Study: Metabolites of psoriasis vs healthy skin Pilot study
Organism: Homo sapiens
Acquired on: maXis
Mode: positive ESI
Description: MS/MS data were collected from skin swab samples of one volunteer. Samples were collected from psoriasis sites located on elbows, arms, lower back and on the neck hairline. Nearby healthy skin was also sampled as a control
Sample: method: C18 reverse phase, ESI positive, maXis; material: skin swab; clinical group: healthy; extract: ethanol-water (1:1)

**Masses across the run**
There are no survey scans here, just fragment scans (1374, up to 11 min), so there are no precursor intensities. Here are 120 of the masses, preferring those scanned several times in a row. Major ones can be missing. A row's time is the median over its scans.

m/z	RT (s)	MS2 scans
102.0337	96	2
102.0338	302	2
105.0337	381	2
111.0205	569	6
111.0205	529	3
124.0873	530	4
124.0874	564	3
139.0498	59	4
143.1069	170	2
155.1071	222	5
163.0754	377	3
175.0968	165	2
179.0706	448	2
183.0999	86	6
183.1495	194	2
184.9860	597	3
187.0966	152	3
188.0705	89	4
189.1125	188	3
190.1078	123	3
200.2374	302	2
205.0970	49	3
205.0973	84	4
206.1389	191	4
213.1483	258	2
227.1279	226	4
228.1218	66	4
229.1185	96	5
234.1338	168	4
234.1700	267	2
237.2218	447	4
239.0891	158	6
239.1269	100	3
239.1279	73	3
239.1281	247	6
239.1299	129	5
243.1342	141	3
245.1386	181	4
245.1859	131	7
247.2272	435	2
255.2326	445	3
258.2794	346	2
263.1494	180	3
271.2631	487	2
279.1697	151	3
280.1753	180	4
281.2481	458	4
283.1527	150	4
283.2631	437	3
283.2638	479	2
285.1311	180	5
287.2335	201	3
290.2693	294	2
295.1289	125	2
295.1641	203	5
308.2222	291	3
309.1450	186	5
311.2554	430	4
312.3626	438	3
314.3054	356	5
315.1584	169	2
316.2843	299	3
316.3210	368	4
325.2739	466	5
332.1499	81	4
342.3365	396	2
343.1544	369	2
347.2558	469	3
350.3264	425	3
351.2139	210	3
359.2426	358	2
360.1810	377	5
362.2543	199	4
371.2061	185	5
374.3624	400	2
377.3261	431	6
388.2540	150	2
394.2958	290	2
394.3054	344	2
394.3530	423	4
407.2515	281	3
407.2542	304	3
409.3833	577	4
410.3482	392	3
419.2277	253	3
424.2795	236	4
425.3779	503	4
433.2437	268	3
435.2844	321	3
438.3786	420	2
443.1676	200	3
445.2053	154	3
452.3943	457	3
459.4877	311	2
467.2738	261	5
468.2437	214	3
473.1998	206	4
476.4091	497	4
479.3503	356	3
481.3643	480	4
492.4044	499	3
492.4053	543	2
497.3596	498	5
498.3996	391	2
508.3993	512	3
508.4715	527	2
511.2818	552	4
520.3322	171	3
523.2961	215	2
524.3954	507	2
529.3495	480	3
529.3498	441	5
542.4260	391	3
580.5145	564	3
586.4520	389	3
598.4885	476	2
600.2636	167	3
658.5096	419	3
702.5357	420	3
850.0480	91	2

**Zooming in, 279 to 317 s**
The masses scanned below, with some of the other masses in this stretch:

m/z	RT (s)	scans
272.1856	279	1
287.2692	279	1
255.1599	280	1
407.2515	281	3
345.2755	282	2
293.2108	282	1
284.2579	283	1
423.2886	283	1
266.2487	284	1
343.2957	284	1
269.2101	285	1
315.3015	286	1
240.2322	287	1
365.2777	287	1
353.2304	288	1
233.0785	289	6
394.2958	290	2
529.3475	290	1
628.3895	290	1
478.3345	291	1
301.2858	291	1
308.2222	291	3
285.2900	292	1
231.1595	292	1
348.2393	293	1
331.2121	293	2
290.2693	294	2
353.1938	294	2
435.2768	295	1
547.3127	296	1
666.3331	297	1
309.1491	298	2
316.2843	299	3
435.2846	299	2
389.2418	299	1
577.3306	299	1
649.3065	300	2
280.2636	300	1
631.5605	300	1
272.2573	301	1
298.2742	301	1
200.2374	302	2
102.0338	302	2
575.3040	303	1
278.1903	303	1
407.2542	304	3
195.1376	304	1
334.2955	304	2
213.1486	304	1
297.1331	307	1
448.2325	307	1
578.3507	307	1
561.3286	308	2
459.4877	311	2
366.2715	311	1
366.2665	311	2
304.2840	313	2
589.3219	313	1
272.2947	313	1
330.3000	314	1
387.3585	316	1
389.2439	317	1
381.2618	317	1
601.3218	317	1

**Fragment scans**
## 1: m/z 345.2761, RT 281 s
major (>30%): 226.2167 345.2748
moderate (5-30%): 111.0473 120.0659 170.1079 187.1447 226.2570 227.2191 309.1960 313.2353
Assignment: Ion C18H37N2O4+, likely [M+H]+ of C18H36N2O4; structure open. Confidence 0.74.
Ranked candidates for C18H36N2O4 [M+H]+:
0.45 CCCCCCCCCCCC(=O)NCCN(CCO)CC(=O)O
0.55 something else
Fragment ions:
345.2748 = precursor
226.2167 = C14H28NO+
187.1447 = C9H19N2O2+
120.0659 = C4H10NO3+

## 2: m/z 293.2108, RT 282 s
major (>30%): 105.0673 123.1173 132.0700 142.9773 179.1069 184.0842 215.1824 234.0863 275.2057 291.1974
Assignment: Fragments with one fitting formula: 123.1173 C9H15+.

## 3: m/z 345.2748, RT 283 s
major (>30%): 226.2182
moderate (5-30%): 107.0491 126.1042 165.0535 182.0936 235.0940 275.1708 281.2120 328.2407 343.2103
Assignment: Best ion formula, uncertain: C18H37N2O4+. This scan alone may not settle the call. Much of the strong signal is not assigned to this ion.

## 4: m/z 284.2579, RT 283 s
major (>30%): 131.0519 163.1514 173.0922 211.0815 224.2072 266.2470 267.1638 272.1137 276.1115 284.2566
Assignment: Best ion formula, uncertain: C17H34NO2+. Much of the strong signal is not assigned to this ion.

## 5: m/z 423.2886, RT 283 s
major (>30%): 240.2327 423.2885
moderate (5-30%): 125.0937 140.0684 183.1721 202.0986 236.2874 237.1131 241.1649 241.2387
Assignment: Likely CCCCCCCCCCCC(=O)NCCC[N+](C)(C)CC(O)CS(=O)(=O)[O-] or a close isomer (C20H42N2O5S, [M+H]+). Confidence 0.71.
Fragment ions:
423.2885 = precursor
240.2327 = C15H30NO+

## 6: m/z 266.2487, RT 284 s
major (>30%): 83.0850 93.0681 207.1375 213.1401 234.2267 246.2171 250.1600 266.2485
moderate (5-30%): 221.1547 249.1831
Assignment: Best ion formula, uncertain: C17H32NO+. Possibly formed in the source. Much of the strong signal is not assigned to this ion.

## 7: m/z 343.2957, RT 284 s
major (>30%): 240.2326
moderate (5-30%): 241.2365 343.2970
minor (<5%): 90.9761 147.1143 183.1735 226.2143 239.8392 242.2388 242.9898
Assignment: Ion formula C19H39N2O3+; adduct and structure open. Confidence 0.94. Class: Carboxylic acids and derivatives. This scan alone may not settle the call.
Fragment ions:
343.2970 = precursor
240.2326 = C15H30NO+

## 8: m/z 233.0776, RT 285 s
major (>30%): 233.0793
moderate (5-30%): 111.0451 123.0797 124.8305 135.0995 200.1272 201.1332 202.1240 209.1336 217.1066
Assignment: Neutral losses: H3PO4 to 135.0995.

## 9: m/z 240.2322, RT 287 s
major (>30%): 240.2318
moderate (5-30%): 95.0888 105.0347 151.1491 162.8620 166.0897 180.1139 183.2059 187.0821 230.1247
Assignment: Best ion formula, uncertain: C15H30NO+. Possibly formed in the source.

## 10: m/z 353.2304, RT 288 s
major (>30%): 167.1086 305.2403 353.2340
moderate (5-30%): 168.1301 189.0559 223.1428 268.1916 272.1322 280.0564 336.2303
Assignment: Not annotated.

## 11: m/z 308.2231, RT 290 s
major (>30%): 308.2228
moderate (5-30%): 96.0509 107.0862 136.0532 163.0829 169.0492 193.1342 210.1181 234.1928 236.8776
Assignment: Best ion formula, uncertain: C18H30NO3+. This scan alone may not settle the call. Much of the strong signal is not assigned to this ion.

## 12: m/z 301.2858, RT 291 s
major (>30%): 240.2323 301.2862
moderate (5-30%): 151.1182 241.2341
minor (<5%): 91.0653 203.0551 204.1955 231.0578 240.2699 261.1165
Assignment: Tentative formulas, best first: C17H37N2O2+, score 0.09.

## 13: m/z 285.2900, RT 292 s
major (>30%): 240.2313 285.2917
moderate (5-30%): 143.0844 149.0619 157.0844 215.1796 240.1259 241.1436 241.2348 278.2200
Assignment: Neutral losses: C2H7N to 240.2313.

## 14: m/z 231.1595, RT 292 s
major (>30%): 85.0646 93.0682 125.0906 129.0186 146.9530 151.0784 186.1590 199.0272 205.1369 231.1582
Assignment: Ion formula C12H23O4+; adduct and structure open. This scan alone may not settle the call. Much of the strong signal is not assigned to this ion.

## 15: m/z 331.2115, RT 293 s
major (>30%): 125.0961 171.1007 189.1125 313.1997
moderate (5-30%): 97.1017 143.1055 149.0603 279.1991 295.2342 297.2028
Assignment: Ion formula C17H31O6+; adduct and structure open. Confidence 0.96.
Fragment ions:
313.1997 = C17H29O5+ (H2O lost)
189.1125 = C9H17O4+
171.1007 = C9H15O3+
149.0603 = C9H9O2+
125.0961 = C8H13O+
97.1017 = C7H13+

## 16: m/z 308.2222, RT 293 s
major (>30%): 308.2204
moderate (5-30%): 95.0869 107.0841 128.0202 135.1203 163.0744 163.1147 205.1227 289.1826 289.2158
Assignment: Ion formula C18H30NO3+; adduct and structure open.

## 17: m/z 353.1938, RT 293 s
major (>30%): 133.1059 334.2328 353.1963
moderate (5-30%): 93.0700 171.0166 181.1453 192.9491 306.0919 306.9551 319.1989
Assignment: Fragments with one fitting formula: 93.0700 C7H9+.

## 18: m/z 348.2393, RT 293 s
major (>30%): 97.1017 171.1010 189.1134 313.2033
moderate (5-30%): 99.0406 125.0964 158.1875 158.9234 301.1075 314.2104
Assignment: Fragments with one fitting formula: 125.0964 C8H13O+, 97.1017 C7H13+.

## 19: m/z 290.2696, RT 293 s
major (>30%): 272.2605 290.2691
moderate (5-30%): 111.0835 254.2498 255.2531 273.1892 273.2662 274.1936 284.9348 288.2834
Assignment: Best ion formula, uncertain: C16H36NO3+.

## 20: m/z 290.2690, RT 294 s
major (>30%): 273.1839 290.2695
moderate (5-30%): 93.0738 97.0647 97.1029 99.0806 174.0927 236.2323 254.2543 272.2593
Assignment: Best ion formula, uncertain: C16H36NO3+. Another ion of the same compound would help confirm this.

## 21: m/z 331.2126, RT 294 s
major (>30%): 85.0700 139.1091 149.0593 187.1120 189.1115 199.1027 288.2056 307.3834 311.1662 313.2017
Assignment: Ion formula C17H31O6+; adduct and structure open. This scan alone may not settle the call. Much of the strong signal is not assigned to this ion.

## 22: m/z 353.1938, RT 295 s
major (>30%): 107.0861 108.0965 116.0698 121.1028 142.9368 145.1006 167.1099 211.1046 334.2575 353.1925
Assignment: Ion formula C17H30NaO6+; adduct and structure open. Another ion of the same compound would help confirm this. Much of the strong signal is not assigned to this ion.

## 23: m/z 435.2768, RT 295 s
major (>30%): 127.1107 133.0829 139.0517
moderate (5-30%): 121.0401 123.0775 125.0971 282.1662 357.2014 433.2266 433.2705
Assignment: Unassigned.

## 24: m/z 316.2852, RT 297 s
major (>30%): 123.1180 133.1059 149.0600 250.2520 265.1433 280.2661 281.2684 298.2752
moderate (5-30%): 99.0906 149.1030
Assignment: Neutral losses: H2O to 298.2752.

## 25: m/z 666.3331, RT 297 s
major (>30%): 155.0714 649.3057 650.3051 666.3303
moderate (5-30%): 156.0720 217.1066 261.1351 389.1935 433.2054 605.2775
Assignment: Ion formula C30H52NO15+; adduct and structure open. This scan alone may not settle the call.

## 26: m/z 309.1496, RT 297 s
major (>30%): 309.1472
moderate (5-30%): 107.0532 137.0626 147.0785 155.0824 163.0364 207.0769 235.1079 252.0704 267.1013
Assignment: Best ion formula, uncertain: C20H21O3+. This scan alone may not settle the call. Much of the strong signal is not assigned to this ion.

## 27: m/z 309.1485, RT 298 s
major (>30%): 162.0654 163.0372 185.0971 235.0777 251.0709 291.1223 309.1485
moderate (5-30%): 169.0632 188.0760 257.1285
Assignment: Best ion formula, uncertain: C20H21O3+. This scan alone may not settle the call. Much of the strong signal is not assigned to this ion.

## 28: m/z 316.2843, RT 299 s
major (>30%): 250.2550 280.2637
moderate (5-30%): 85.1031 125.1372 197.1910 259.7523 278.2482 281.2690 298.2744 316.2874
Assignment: Best ion formula, uncertain: C18H38NO3+.

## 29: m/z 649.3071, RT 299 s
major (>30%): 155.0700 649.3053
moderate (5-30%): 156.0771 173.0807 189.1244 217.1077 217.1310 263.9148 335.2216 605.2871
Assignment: Fragments with one fitting formula: 155.0700 C8H11O3+.

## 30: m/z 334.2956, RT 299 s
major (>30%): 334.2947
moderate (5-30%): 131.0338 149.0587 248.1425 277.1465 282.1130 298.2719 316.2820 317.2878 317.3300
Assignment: Best ion formula, uncertain: C18H40NO4+. This scan alone may not settle the call.

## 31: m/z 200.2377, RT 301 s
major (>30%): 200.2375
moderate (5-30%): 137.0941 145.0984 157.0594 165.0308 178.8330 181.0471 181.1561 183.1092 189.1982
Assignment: Best ion formula, uncertain: C13H30N+.

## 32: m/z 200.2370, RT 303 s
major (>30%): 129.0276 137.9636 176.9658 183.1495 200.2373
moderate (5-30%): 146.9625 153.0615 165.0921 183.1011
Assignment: Best ion formula, uncertain: C13H30N+. This scan alone may not settle the call. Much of the strong signal is not assigned to this ion.

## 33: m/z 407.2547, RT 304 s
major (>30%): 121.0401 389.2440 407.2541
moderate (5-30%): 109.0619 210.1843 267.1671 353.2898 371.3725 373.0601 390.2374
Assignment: Best ion formula, uncertain: C22H35N2O5+.

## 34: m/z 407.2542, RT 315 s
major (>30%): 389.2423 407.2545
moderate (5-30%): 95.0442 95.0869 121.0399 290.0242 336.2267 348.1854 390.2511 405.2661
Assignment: Best ion formula, uncertain: C22H35N2O5+.

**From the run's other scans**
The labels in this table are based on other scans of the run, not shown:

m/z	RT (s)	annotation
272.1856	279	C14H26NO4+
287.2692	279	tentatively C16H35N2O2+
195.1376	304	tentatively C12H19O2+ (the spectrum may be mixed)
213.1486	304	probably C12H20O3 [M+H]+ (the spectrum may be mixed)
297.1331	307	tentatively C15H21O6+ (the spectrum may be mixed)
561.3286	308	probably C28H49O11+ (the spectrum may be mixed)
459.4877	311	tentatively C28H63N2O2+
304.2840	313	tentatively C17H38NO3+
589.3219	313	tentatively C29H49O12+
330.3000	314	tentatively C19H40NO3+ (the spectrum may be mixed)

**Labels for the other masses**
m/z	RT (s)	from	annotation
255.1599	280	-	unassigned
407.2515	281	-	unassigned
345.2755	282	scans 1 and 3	probably C18H36N2O4 [M+H]+
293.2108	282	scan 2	unassigned
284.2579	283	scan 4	tentatively C17H34NO2+ (the spectrum may be mixed)
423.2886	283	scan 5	likely CCCCCCCCCCCC(=O)NCCC[N+](C)(C)CC(O)CS(=O)(=O)[O-] or an isomer, C20H42N2O5S [M+H]+, usually a lab contaminant
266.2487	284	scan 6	tentatively C17H32NO+ (the spectrum may be mixed)
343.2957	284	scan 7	probably C19H39N2O3+
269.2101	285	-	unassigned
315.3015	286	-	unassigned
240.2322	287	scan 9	tentatively C15H30NO+
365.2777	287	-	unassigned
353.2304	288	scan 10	unassigned
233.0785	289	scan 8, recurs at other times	unassigned (perhaps background, or a peak's tail)
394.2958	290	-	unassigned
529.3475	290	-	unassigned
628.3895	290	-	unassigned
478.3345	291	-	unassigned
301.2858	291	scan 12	unassigned
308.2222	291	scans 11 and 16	tentatively C18H30NO3+ (the spectrum may be mixed)
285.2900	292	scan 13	unassigned
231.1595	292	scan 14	probably C12H23O4+ (the spectrum may be mixed)
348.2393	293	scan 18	unassigned
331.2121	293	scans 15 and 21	C17H31O6+
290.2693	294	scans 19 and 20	tentatively C16H36NO3+
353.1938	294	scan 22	probably C17H30NaO6+ (the spectrum may be mixed)
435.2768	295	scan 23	unassigned
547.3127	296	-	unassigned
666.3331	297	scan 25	probably C30H52NO15+
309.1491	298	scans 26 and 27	tentatively C20H21O3+ (the spectrum may be mixed)
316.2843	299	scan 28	tentatively C18H38NO3+
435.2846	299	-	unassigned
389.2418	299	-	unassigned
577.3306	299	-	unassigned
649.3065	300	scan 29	unassigned
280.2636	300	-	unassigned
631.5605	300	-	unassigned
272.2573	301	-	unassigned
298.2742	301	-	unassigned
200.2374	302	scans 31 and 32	tentatively C13H30N+
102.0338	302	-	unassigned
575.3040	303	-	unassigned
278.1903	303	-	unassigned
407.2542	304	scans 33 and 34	tentatively C22H35N2O5+
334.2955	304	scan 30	tentatively C18H40NO4+
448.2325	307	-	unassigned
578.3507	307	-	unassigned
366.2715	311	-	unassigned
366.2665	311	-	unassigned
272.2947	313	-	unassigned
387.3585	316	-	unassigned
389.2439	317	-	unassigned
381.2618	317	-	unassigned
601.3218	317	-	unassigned